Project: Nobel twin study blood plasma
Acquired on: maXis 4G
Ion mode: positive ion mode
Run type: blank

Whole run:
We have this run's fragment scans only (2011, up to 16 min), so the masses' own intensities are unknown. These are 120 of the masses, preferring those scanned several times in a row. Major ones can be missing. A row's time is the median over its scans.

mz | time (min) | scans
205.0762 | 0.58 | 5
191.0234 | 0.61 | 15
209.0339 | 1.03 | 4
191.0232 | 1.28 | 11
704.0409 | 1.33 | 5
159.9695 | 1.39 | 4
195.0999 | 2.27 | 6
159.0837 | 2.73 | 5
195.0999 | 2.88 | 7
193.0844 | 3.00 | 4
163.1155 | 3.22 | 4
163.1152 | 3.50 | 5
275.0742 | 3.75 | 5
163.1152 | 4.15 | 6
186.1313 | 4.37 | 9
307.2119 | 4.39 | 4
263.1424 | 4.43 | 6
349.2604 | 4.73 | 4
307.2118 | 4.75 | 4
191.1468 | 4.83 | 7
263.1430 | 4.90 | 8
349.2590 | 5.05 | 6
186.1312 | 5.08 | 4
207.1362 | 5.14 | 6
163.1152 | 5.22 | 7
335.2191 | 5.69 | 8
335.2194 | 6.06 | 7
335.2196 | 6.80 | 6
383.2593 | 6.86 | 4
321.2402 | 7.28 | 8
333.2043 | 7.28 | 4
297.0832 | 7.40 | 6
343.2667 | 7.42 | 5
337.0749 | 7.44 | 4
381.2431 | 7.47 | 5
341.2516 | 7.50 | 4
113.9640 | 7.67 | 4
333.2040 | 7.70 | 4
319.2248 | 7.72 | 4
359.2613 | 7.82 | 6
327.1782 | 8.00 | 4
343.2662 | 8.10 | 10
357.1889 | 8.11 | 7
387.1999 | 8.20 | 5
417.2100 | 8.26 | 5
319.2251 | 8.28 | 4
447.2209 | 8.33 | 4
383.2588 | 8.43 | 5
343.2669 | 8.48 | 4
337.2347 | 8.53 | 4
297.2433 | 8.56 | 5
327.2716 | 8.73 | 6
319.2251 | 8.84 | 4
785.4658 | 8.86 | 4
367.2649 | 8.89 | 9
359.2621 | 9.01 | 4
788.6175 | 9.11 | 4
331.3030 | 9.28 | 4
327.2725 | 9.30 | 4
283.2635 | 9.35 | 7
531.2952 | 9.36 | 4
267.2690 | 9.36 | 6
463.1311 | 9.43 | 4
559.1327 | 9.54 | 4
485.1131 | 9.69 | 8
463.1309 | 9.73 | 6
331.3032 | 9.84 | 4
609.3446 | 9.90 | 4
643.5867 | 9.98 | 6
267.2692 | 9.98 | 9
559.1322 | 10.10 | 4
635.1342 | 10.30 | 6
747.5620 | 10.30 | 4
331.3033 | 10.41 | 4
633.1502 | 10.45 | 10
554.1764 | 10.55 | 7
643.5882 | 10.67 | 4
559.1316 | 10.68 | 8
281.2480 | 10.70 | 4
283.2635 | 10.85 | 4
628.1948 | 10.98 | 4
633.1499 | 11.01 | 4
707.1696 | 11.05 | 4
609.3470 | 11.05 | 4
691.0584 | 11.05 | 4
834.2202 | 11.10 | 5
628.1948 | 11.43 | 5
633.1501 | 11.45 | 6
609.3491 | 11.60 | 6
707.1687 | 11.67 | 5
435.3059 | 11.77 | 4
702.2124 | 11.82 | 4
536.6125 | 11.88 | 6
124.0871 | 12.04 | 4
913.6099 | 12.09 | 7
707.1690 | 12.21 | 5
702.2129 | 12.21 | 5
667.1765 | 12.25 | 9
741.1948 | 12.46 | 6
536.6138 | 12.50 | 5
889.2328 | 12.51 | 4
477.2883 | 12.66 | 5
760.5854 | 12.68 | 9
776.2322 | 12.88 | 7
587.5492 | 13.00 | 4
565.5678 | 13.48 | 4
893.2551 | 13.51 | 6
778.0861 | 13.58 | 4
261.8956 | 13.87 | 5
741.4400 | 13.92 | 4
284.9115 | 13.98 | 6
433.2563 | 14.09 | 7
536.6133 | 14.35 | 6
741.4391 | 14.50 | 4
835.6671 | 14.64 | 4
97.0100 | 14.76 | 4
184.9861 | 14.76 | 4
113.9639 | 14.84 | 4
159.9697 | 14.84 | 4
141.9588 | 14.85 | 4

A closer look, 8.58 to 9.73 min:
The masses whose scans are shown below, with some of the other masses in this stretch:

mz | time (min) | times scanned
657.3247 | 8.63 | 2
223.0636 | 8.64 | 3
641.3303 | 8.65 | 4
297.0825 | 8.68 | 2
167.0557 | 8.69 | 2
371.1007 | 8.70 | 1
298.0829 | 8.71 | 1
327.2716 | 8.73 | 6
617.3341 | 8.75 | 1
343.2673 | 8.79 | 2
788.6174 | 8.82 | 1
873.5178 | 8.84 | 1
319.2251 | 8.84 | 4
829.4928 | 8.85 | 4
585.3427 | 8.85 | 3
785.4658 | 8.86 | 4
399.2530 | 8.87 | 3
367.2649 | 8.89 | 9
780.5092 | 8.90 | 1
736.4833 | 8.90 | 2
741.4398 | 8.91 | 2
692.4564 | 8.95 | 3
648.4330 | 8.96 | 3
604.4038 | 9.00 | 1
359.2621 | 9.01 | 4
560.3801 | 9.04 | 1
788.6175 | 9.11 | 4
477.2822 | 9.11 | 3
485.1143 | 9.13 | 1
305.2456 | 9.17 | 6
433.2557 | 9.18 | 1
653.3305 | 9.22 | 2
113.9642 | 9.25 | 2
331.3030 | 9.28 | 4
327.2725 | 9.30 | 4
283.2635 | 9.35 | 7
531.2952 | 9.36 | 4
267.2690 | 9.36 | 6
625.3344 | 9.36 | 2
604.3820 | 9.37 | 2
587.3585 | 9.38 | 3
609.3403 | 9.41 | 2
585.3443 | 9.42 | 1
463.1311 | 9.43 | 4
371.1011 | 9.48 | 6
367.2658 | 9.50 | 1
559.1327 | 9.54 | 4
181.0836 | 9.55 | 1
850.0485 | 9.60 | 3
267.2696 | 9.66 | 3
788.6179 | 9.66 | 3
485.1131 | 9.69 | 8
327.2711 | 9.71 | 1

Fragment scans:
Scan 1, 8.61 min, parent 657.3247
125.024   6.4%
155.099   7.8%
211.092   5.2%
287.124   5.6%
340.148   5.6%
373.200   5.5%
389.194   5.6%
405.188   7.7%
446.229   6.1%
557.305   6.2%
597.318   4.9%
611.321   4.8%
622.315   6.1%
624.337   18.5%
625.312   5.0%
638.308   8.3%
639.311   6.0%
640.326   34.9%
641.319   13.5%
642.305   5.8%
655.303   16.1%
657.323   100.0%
Precursor loses CH2O2 to 611.321. Low-mass fragments fit 125.024 C6H5O3+.

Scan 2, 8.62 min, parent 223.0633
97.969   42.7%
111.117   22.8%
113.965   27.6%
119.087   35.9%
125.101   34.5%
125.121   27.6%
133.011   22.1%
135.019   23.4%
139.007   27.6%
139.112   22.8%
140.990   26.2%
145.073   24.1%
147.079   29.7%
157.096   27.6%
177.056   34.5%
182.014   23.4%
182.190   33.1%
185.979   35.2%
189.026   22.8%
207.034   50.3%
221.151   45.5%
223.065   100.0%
Unassigned.

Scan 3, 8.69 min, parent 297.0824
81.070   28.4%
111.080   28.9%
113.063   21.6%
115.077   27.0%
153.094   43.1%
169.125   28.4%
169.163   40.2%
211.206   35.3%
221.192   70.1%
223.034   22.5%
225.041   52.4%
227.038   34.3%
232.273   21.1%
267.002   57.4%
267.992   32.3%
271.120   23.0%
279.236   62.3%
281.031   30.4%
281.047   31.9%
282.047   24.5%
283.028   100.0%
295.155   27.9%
Low-mass fragments fit 81.070 C6H9+.

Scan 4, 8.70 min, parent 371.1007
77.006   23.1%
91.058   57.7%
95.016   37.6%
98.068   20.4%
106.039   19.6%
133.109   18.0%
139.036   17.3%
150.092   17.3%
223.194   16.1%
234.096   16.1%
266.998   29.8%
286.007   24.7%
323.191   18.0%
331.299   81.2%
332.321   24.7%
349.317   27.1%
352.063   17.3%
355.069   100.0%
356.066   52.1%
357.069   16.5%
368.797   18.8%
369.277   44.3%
Best ion formula, uncertain: C27H16P+. Possibly formed in the source. Much of the strong signal is not assigned to this ion.

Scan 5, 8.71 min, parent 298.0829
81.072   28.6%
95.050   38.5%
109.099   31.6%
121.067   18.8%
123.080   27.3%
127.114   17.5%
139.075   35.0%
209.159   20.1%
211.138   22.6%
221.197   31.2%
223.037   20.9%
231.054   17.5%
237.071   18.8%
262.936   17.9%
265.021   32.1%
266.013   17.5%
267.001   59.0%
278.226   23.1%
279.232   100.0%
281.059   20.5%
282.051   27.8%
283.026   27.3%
No annotation.

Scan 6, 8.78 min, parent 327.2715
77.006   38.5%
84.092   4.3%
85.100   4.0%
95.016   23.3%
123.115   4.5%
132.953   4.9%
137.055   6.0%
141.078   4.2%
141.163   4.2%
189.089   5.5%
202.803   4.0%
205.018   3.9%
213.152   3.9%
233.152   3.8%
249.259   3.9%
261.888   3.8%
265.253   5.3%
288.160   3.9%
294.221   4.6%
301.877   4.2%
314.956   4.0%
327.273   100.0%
Low-mass fragments fit 141.163 C10H21+.

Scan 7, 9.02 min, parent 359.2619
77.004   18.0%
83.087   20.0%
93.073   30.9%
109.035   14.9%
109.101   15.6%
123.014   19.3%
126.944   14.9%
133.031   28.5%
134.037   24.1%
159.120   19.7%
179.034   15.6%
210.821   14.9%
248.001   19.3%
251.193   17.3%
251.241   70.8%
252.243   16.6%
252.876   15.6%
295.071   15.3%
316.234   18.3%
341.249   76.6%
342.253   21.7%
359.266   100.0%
Low-mass fragments fit 109.101 C8H13+.

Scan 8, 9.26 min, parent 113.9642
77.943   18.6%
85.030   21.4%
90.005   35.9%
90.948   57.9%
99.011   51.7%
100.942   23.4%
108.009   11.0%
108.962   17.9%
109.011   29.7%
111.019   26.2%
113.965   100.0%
Reads as iron adduct ion (FeC2H4NO+).

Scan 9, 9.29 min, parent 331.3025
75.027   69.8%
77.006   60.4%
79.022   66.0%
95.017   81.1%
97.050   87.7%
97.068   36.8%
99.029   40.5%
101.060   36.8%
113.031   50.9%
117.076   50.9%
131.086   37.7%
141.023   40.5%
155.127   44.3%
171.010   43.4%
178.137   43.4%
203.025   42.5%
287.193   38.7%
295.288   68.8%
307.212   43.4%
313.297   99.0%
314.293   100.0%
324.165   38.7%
Low-mass fragments fit 101.060 C5H9O2+.

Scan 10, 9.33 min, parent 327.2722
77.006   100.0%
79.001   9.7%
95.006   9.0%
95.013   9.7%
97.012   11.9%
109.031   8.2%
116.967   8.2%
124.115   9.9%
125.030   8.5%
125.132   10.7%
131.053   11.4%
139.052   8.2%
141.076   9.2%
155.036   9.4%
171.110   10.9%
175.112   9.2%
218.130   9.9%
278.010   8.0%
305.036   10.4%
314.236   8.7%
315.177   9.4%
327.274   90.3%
Low-mass fragments fit 125.132 C9H17+, 95.013 C5H3O2+.

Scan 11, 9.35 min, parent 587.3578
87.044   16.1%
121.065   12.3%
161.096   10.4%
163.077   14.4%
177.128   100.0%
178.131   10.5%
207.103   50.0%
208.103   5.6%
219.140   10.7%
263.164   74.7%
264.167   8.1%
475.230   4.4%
Level 2: C34H50O8 | [M+H]+ | Cc1cc(CCC(=O)OCCOCCOCCOC(=O)CCc2cc(C)c(O)c(C(C)(C)C)c2)cc(C(C)(C)C)c1O.
Peak formulas, by exact mass:
  263.164 C16H23O3+ (piece *CCOC(=O)CCc1cc(C)c(O)c(C(C)(C)C)c1)
  207.103 C12H15O3+
  177.128 C12H17O+ (piece *Cc1cc(C)c(O)c(C(C)(C)C)c1)
  121.065 C8H9O+
  87.044 C4H7O2+

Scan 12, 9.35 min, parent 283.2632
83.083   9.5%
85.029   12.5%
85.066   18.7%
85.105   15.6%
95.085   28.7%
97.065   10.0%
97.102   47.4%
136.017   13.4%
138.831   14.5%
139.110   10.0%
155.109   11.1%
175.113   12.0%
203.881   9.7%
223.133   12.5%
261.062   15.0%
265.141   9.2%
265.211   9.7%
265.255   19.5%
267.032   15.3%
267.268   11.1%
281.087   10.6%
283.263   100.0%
The ion is C18H35O2+.

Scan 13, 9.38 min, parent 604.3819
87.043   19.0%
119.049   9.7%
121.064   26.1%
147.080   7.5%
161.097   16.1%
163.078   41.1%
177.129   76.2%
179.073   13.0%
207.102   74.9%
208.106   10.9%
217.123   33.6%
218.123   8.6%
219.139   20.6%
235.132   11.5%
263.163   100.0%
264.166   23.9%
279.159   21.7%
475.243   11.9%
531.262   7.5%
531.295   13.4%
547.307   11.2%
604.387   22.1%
[M+NH4]+ of C34H50O8; best candidate, uncertain: Cc1cc(CCC(=O)OCCOCCOCCOC(=O)CCc2cc(C)c(O)c(C(C)(C)C)c2)cc(C(C)(C)C)c1O.
Possible structures for C34H50O8 [M+NH4]+ (probability):
  Cc1cc(CCC(=O)OCCOCCOCCOC(=O)CCc2cc(C)c(O)c(C(C)(C)C)c2)cc(C(C)(C)C)c1O: 0.63
  not listed: 0.37
Peak formulas, by exact mass:
  604.387 C34H54NO8+ (precursor)
  531.295 C30H43O8+ (C4H11N lost)
  279.159 C16H23O4+
  263.163 C16H23O3+
  235.132 C14H19O3+
  217.123 C14H17O2+
  207.102 C12H15O3+
  179.073 C13H9N+•
  147.080 C10H11O+
  121.064 C8H9O+
  119.049 C8H7O+

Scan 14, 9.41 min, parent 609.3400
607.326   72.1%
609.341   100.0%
Appears at about the same time as scan 11, and together they fit one molecule, C34H50O8, as [M+H]+ there and [M+Na]+ here. That would make the ion C34H50NaO8+.

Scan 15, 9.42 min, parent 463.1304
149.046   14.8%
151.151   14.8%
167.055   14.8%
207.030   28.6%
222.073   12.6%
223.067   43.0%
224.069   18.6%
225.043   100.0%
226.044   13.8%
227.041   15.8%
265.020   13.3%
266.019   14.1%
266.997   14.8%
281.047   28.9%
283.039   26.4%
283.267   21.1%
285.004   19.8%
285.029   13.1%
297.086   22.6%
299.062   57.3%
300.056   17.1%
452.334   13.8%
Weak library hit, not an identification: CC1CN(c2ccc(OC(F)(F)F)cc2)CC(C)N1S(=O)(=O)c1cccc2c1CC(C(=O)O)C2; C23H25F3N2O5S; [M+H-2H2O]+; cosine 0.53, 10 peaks.

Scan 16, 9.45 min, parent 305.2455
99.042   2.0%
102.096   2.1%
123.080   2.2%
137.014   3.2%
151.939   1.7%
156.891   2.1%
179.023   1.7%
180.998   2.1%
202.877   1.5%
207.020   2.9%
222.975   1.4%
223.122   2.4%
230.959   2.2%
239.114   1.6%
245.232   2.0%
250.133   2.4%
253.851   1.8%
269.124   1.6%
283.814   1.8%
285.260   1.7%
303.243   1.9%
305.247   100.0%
Best ion formula, uncertain: C18H34NaO2+. This ion alone may not settle the call.

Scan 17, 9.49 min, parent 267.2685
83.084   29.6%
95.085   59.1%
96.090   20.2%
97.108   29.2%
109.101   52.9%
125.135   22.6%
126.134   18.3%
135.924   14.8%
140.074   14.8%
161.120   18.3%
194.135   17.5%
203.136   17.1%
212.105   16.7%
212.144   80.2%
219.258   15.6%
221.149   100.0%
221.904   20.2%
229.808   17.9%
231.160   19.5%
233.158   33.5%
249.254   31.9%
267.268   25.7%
Best ion formula, uncertain: C18H35O+. Much of the strong signal is not assigned to this ion.

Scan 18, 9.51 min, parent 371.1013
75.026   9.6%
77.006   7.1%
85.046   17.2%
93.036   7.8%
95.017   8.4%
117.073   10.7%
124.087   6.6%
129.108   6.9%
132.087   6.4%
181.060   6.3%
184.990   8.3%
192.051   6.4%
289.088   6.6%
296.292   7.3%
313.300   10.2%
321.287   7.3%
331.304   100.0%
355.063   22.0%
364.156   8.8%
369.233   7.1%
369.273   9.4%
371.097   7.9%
Reads as siloxane background ion. This scan alone may not settle the call.

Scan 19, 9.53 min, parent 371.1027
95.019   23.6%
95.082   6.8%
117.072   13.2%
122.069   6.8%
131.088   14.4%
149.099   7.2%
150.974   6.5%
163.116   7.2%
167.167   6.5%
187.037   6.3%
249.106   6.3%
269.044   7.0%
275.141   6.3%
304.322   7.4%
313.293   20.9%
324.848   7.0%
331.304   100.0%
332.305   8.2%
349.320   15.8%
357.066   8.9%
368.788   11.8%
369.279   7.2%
Reads as siloxane background ion. This scan alone may not settle the call.

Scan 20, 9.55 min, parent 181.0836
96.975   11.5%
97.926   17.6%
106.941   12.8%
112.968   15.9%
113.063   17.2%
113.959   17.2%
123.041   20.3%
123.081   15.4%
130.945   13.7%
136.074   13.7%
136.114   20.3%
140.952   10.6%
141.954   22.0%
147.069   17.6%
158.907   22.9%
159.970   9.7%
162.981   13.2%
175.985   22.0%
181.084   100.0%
Best ion formula, uncertain: C8H14NaO3+. This spectrum alone may not be enough to confirm it. Much of the strong signal is not assigned to this ion.

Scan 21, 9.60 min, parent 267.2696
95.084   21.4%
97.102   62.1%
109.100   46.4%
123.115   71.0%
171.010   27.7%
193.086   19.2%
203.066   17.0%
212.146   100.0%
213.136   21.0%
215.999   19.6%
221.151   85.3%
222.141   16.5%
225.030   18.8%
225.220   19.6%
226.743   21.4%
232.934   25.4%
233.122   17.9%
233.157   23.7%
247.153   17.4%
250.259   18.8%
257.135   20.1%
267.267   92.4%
Best ion formula, uncertain: C18H35O+. This scan alone may not settle the call. Much of the strong signal is not assigned to this ion.

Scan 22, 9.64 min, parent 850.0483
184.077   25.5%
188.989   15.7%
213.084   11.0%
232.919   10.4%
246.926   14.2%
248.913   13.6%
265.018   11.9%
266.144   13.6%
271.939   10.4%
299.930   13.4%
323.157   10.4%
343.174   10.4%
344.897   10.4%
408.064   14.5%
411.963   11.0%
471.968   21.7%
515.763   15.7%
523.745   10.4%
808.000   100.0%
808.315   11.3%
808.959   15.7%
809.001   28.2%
Precursor loses C3H6 to 808.000.

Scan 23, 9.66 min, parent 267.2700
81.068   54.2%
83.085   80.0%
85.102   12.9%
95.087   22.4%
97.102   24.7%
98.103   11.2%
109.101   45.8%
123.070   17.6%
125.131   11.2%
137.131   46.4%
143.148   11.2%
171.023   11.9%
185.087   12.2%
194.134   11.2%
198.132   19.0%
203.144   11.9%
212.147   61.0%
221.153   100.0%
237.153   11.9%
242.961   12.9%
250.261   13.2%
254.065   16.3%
Best ion formula, uncertain: C18H35O+. This scan alone may not settle the call. Much of the strong signal is not assigned to this ion.

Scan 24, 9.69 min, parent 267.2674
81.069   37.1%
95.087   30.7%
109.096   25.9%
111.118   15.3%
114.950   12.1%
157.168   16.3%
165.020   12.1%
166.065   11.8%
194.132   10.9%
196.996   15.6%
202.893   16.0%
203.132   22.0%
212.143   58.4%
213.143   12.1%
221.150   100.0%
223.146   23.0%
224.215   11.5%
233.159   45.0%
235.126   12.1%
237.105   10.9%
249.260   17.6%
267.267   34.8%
Best ion formula, uncertain: C18H35O+. This scan alone may not settle the call. Much of the strong signal is not assigned to this ion.

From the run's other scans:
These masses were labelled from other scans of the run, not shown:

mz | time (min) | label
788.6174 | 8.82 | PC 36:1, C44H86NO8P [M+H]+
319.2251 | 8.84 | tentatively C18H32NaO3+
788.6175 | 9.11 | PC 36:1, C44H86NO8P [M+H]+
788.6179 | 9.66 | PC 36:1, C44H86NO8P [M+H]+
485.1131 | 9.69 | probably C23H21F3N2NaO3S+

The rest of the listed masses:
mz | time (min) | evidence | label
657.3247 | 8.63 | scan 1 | unknown
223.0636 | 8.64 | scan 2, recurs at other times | unknown (perhaps background, or a peak's tail)
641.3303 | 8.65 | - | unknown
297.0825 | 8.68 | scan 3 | unknown
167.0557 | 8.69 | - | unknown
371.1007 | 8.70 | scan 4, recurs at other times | tentatively C27H16P+ (the spectrum may be mixed) (perhaps background, or a peak's tail)
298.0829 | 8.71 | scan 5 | unknown
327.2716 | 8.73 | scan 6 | unknown
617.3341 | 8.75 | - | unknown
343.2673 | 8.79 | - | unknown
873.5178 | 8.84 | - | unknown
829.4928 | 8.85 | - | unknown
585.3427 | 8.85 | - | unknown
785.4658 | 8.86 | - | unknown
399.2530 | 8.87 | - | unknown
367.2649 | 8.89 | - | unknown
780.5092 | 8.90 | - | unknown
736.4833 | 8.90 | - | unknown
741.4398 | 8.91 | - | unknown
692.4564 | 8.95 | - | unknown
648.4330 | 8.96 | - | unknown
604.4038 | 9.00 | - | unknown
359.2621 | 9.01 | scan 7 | unknown
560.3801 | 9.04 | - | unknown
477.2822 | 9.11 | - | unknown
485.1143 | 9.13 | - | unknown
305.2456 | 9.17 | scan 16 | tentatively C18H34NaO2+
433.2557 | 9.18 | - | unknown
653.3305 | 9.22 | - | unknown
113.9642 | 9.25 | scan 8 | probably an iron adduct ion
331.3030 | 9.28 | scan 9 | unknown
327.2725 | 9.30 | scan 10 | unknown
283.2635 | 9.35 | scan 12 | probably C18H35O2+
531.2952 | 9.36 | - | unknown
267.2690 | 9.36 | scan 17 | tentatively C18H35O+ (the spectrum may be mixed)
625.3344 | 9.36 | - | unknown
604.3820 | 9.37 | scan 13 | tentatively Cc1cc(CCC(=O)OCCOCCOCCOC(=O)CCc2cc(C)c(O)c(C(C)(C)C)c2)cc(C(C)(C)C)c1O, C34H50O8 [M+NH4]+, usually a lab contaminant
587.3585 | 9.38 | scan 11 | putatively Cc1cc(CCC(=O)OCCOCCOCCOC(=O)CCc2cc(C)c(O)c(C(C)(C)C)c2)cc(C(C)(C)C)c1O, C34H50O8 [M+H]+, usually a lab contaminant
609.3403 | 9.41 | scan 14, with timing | probably [M+Na]+ of the molecule that gives 587.3585 (C34H50O8), usually a lab contaminant
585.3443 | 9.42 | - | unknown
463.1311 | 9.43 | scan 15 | unknown
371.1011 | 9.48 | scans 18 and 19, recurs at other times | probably a siloxane background ion (perhaps background, or a peak's tail)
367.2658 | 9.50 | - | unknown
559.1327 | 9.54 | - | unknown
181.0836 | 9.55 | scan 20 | tentatively C8H14NaO3+ (the spectrum may be mixed)
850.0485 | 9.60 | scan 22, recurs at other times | unknown (perhaps background, or a peak's tail)
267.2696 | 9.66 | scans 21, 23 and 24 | tentatively C18H35O+ (the spectrum may be mixed)
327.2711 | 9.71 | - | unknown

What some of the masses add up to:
- At 9.38 min, 2 masses probably come from one molecule, putatively Cc1cc(CCC(=O)OCCOCCOCCOC(=O)CCc2cc(C)c(O)c(C(C)(C)C)c2)cc(C(C)(C)C)c1O (C34H50O8), usually a lab contaminant: 587.3585 [M+H]+ and 609.3403 [M+Na]+.